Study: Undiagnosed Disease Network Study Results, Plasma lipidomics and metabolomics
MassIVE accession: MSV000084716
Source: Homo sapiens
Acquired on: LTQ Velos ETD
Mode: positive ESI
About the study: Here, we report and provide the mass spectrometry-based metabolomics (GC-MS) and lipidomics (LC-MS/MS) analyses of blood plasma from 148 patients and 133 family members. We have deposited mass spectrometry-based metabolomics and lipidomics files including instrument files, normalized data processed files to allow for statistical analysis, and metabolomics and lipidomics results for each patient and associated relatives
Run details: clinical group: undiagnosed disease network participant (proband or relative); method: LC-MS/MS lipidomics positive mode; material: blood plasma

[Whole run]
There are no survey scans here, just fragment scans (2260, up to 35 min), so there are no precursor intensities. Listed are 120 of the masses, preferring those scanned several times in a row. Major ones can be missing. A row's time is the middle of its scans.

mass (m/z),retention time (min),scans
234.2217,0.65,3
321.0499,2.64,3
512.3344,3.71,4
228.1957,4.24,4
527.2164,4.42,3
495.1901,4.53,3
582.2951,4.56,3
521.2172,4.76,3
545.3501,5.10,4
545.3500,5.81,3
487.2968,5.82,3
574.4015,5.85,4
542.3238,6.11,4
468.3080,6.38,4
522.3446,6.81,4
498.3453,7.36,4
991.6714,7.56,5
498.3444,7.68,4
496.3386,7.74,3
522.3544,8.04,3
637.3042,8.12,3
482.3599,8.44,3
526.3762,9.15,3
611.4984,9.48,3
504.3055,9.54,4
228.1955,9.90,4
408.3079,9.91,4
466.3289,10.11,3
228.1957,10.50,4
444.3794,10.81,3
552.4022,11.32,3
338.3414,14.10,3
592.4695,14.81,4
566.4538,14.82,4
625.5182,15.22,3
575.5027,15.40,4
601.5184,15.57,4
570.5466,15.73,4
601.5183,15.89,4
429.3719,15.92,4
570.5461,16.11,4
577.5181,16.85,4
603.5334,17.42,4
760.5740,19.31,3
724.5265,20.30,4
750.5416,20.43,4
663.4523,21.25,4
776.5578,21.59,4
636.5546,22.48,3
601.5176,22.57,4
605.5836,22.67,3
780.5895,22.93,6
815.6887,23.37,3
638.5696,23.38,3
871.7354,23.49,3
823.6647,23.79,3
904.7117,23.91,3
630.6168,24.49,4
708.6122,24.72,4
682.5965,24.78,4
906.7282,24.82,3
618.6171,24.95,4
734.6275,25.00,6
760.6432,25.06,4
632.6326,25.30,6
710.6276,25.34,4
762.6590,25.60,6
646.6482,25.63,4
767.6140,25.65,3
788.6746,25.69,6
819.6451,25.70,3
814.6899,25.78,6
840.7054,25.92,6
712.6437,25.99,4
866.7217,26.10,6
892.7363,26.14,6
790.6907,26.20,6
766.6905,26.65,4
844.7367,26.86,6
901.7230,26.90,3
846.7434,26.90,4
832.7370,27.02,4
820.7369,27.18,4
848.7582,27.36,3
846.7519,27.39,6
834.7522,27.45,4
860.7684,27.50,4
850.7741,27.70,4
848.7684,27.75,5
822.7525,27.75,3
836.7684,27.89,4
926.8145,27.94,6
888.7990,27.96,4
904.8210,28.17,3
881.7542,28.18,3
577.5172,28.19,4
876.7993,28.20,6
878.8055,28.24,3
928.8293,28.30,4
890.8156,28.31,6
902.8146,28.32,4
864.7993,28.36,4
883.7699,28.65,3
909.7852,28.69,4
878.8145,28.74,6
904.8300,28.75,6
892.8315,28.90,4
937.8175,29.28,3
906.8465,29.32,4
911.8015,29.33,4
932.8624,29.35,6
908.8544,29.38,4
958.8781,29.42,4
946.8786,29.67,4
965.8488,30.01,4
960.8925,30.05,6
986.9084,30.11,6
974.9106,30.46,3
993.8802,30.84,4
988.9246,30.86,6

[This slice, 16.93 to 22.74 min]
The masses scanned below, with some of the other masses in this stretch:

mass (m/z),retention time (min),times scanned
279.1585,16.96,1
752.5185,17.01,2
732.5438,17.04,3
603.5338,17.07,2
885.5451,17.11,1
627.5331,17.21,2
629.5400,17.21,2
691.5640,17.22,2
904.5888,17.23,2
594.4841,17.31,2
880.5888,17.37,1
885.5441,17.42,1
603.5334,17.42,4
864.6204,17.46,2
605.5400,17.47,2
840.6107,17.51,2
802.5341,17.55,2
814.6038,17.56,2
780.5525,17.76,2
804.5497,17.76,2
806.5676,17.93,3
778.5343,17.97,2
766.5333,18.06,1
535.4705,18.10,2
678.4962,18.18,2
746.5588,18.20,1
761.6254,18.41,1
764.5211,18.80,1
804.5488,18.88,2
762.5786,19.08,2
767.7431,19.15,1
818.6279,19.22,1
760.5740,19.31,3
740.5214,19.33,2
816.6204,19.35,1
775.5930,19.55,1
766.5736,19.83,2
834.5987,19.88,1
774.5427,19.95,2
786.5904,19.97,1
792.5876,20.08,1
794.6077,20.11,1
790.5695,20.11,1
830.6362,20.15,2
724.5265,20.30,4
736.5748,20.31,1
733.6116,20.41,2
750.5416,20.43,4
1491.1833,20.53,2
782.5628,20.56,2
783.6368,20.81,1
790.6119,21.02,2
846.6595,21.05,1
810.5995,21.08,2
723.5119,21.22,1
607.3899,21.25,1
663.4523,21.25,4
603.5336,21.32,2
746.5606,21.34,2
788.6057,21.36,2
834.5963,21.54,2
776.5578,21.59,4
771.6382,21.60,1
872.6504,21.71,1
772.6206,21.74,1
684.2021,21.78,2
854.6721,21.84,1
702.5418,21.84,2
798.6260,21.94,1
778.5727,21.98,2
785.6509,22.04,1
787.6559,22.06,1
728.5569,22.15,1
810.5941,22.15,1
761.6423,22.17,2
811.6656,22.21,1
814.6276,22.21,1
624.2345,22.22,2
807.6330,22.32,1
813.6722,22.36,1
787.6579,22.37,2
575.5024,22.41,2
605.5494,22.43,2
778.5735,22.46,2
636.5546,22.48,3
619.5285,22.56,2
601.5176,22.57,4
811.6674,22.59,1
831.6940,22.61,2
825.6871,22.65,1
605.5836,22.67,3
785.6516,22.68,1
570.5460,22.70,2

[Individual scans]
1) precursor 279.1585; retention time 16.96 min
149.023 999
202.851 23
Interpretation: Likely formula C16H22O4 ([M+H]+, ion C16H23O4+). (p = 0.77).
Chance of each structure for C16H22O4 [M+H]+:
Dibutyl phthalate, CCCCOC(=O)c1ccccc1C(=O)OCCCC 0.27
Octyl hydrogen phthalate, CCCCCCCCOC(=O)c1ccccc1C(=O)O 0.07
Diisobutyl phthalate, CC(C)COC(=O)c1ccccc1C(=O)OCC(C)C 0.06
other 0.60
Peak formulas, by exact mass:
149.023 C8H5O3+ loss of C8H18O

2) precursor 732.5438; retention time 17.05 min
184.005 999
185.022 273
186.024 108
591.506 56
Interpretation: Tentative composition C40H77NO8P+. What was isolated is the M+2 isotope of that ion.

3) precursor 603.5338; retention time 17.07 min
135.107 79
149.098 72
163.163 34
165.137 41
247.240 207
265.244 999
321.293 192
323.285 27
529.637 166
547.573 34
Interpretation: The ion is C39H71O4+. A better scan would help confirm this.

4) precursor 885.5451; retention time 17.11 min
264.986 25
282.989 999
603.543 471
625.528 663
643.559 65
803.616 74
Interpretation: The ion is C45H83NaO13P+. A better scan would help confirm this.

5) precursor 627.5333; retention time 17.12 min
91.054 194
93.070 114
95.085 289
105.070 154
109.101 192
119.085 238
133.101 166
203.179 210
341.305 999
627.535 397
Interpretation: Tentative composition C41H71O4+.
Peak formulas, by exact mass:
627.535 precursor
341.305 C21H41O3+
203.179 C15H23+
133.101 C10H13+
119.085 C9H11+
109.101 C8H13+
105.070 C8H9+
95.085 C7H11+
93.070 C7H9+
91.054 C7H7+

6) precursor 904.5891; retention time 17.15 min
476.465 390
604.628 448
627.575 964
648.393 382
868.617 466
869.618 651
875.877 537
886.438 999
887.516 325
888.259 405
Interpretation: Tentative composition C47H87NO13P+. Some main peaks are unassigned, so the spectrum may be mixed.

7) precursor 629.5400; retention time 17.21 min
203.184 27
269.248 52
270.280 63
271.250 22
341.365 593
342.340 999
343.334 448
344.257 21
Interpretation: Tentative composition C41H71O4+. What was isolated is the M+2 isotope of that ion.

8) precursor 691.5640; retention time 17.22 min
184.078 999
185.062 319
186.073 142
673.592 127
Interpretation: Reads as inorganic or metal-containing ion. A better scan would help confirm this. (p = 0.69)

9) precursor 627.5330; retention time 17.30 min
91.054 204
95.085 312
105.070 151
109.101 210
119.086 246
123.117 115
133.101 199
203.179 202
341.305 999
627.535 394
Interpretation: Tentative composition C41H71O4+.
Peak formulas, by exact mass:
627.535 precursor
341.305 C21H41O3+
203.179 C15H23+
133.101 C10H13+
123.117 C9H15+
119.086 C9H11+
109.101 C8H13+
105.070 C8H9+
95.085 C7H11+
91.054 C7H7+

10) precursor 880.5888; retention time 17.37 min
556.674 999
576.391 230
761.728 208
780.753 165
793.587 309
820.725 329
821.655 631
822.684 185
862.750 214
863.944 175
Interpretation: Tentative composition C45H87NO13P+. Some main peaks are unassigned, so the spectrum may be mixed.

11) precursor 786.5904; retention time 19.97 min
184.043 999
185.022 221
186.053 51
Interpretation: Tentative composition C44H83NO8P+. What was isolated is the M+2 isotope of that ion. (p = 0.65)

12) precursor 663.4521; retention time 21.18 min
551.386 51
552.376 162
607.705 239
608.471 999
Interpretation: The ion is C42H64O4P+. A better scan would help confirm this. Some main peaks are unassigned, so the spectrum may be mixed.

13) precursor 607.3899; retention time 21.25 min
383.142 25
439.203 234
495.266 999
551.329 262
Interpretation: Likely formula C38H55O4P ([M+H]+, ion C38H56O4P+). (p = 0.88).
Chance of each structure for C38H55O4P [M+H]+:
CC(C)(C)c1ccc(OP(=O)(Oc2ccc(C(C)(C)C)cc2C(C)(C)C)Oc2ccc(C(C)(C)C)cc2C(C)(C)C)cc1 (in silico) 0.16
(2-tert-butylphenyl) bis(2,4-ditert-butylphenyl) phosphate, CC(C)(C)c1ccc(OP(=O)(Oc2ccccc2C(C)(C)C)Oc2ccc(C(C)(C)C)cc2C(C)(C)C)c(C(C)(C)C)c1 0.04
other 0.80
Peak formulas, by exact mass:
551.329 C34H48O4P+ loss of C4H8
495.266 C30H40O4P+ loss of C8H16
439.203 C26H32O4P+ loss of C12H24

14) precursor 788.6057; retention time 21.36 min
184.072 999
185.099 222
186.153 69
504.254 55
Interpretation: The ion is C44H85NO8P+. What was isolated is the M+2 isotope of that ion.

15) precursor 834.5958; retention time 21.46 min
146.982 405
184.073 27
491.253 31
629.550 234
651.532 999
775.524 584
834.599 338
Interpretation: Tentative composition C46H86NNaO8P+. (p = 0.59).
Peak formulas, by exact mass:
834.599 precursor
775.524 C43H77NaO8P+ loss of C3H9N
146.982 C2H5NaO4P+

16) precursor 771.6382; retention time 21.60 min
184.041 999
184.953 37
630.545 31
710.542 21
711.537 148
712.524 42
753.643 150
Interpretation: Tentative composition C44H88N2O6P+. A better scan would help confirm this.

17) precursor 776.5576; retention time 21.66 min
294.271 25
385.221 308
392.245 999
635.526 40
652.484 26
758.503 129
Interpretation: The ion is C45H79NO7P+. A better scan would help confirm this.

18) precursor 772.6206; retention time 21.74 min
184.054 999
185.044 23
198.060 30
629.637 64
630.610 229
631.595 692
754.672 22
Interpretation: Tentative composition C44H87NO7P+. A better scan would help confirm this.

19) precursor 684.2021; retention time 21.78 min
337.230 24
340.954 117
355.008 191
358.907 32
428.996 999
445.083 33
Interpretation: Reads as siloxane background ion. A better scan would help confirm this. (p = 0.93)

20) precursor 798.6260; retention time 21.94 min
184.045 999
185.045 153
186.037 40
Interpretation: Tentative composition C46H87NO7P+. What was isolated is the M+2 isotope of that ion.

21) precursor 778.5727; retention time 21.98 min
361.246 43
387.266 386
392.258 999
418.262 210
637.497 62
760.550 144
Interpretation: Tentative composition C45H81NO7P+. A better scan would help confirm this. (p = 0.74).
Peak formulas, by exact mass:
637.497 C38H70O5P+ loss of C7H11NO2
418.262 C25H39O3P+•
392.258 C26H34NO2+
387.266 C21H40O4P+

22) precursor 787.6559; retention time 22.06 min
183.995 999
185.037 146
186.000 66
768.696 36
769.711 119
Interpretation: Tentative composition C45H90N2O6P+. What was isolated is the M+2 isotope of that ion.

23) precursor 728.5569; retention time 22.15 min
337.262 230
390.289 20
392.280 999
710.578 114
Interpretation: Tentatively the lipid PE 36:1 (C41H80NO8P, [M+H-H2O]+). (p = 0.68).
Peak formulas, by exact mass:
392.280 C23H38NO4+
337.262 C20H35NO3+•

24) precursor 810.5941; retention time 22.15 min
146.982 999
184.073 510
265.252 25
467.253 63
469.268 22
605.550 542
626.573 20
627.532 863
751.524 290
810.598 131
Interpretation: Tentative composition C44H86NNaO8P+. A better scan would help confirm this. (p = 0.86).
Peak formulas, by exact mass:
810.598 precursor
751.524 C41H77NaO8P+ loss of C3H9N
467.253 C23H41NaO6P+
146.982 C2H5NaO4P+

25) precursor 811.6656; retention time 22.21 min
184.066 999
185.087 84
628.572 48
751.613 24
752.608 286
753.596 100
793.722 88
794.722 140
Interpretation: The ion is C47H92N2O6P+. A better scan would help confirm this.

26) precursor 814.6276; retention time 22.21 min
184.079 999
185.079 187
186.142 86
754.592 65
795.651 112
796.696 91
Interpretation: The ion is C46H89NO8P+. A better scan would help confirm this. Some main peaks are unassigned, so the spectrum may be mixed.

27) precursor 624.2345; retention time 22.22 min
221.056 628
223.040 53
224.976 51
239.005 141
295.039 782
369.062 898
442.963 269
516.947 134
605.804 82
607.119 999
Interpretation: Reads as siloxane background ion. A better scan would help confirm this. (p = 0.93)

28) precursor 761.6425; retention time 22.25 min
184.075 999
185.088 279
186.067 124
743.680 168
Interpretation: Tentatively the lipid SM 38:1;O2 (C43H87N2O6P, [M+H]+). What was isolated is the M+2 isotope of that ion. (p = 0.62)

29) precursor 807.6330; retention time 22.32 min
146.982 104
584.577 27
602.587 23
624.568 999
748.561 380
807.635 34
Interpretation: Tentatively the lipid SM 40:2;O2 (C45H89N2O6P, [M+Na]+). (p = 0.51).
Peak formulas, by exact mass:
807.635 precursor
748.561 C42H80NNaO6P+ loss of C3H9N
146.982 C2H5NaO4P+

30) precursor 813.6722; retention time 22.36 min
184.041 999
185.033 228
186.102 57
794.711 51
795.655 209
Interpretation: Tentative composition C47H92N2O6P+. What was isolated is the M+2 isotope of that ion.

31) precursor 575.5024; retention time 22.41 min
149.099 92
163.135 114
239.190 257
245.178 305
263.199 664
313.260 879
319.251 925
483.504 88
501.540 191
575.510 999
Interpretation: No formula scored well. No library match.

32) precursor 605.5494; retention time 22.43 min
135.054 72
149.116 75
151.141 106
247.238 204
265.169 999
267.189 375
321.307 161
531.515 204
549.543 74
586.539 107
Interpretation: Tentative composition C39H73O4+.

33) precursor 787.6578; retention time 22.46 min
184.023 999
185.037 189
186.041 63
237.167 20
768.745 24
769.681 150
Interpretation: Tentative composition C45H90N2O6P+. What was isolated is the M+2 isotope of that ion.

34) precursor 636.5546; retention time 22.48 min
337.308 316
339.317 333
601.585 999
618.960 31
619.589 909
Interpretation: Reads as inorganic or metal-containing ion. (p = 0.80)

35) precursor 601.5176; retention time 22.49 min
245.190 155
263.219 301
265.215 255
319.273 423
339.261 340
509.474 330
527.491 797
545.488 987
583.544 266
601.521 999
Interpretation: Tentative composition C39H69O4+. A better scan would help confirm this.

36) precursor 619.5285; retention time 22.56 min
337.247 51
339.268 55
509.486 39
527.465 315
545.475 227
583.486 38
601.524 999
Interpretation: The ion is C39H71O5+. A better scan would help confirm this.

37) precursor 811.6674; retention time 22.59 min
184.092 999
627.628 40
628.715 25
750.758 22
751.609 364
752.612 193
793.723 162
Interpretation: Tentative composition C47H92N2O6P+. A better scan would help confirm this. Some main peaks are unassigned, so the spectrum may be mixed.

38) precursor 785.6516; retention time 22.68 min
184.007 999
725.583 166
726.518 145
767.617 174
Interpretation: Tentatively the lipid SM 40:2;O2 (C45H89N2O6P, [M+H]+). A better scan would help confirm this. (p = 0.62).
Peak formulas, by exact mass:
767.617 C45H86NO6P+•
725.583 C43H82O6P+ loss of C2H8N2

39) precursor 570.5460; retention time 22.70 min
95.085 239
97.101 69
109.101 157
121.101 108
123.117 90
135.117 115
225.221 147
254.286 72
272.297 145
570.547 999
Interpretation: Tentative composition C35H72NO4+. A better scan would help confirm this. (p = 0.76).
Peak formulas, by exact mass:
570.547 precursor
225.221 C15H29O+
135.117 C10H15+
123.117 C9H15+
121.101 C9H13+
109.101 C8H13+
97.101 C7H13+
95.085 C7H11+

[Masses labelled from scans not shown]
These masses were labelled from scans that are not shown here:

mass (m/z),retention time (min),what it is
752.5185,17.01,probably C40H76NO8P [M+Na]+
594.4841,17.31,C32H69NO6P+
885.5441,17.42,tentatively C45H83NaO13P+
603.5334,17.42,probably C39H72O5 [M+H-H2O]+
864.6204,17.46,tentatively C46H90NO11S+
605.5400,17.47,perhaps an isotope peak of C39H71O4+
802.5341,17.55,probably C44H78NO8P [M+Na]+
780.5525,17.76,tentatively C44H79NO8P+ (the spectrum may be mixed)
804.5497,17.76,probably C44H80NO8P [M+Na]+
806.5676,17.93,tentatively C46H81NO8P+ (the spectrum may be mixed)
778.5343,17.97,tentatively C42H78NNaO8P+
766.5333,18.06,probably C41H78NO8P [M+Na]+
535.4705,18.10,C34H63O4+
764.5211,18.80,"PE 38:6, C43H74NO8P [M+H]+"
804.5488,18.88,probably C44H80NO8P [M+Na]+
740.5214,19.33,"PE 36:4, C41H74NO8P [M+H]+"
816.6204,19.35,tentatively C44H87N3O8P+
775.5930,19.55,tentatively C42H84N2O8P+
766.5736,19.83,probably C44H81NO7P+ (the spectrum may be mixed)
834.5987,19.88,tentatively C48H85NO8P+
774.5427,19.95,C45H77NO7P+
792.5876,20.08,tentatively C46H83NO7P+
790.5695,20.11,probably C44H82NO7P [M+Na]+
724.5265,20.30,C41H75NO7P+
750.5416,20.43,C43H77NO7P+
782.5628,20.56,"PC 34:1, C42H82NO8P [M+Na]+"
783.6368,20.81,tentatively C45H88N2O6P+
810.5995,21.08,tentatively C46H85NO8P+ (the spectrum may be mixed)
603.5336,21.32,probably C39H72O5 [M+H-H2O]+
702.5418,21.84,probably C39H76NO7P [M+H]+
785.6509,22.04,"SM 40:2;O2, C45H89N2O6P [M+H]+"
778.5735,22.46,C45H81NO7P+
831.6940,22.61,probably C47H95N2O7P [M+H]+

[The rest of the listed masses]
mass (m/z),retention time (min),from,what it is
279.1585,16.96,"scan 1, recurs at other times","probably C16H22O4 [M+H]+ (perhaps background, or a peak's tail)"
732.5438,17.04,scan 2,perhaps an isotope peak of C40H77NO8P+
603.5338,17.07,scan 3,probably C39H71O4+
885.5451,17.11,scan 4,probably C45H83NaO13P+
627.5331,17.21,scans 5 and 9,tentatively C41H71O4+
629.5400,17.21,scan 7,perhaps an isotope peak of C41H71O4+
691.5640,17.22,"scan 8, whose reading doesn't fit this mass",unknown
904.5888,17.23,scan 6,tentatively C47H87NO13P+ (the spectrum may be mixed)
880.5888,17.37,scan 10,tentatively C45H87NO13P+ (the spectrum may be mixed)
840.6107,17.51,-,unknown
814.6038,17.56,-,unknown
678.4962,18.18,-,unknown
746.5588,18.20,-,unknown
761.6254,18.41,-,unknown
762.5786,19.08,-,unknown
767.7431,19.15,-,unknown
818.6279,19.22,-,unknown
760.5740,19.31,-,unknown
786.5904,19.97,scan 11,perhaps an isotope peak of C44H83NO8P+
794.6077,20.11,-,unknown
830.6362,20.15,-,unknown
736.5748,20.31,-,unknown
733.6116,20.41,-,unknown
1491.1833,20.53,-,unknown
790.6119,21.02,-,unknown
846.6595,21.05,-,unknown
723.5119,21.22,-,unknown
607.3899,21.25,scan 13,probably C38H55O4P [M+H]+
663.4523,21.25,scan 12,probably C42H64O4P+ (the spectrum may be mixed)
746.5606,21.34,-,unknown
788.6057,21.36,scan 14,perhaps an isotope peak of C44H85NO8P+
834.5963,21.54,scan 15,tentatively C46H86NNaO8P+
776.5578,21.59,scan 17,probably C45H79NO7P+
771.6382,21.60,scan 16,tentatively C44H88N2O6P+
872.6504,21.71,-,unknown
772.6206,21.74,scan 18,tentatively C44H87NO7P+
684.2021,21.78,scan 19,probably a siloxane background ion
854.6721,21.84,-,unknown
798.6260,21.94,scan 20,perhaps an isotope peak of C46H87NO7P+
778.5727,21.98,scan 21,tentatively C45H81NO7P+
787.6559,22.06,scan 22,perhaps an isotope peak of C45H90N2O6P+
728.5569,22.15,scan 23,"tentatively PE 36:1, C41H80NO8P [M+H-H2O]+"
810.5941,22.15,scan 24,tentatively C44H86NNaO8P+
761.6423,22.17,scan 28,perhaps an isotope peak of C43H88N2O6P+
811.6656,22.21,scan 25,probably C47H92N2O6P+
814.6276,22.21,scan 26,probably C46H89NO8P+ (the spectrum may be mixed)
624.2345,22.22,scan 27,probably a siloxane background ion
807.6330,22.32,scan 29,"tentatively SM 40:2;O2, C45H89N2O6P [M+Na]+"
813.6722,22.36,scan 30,perhaps an isotope peak of C47H92N2O6P+
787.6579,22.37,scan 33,perhaps an isotope peak of C45H90N2O6P+
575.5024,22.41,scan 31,unknown
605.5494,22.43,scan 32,tentatively C39H73O4+
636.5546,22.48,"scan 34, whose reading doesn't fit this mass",unknown
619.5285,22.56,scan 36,probably C39H71O5+
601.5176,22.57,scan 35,tentatively C39H69O4+
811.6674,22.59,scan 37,tentatively C47H92N2O6P+ (the spectrum may be mixed)
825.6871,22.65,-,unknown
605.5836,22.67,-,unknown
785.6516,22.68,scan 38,"tentatively SM 40:2;O2, C45H89N2O6P [M+H]+"
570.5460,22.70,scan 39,tentatively C35H72NO4+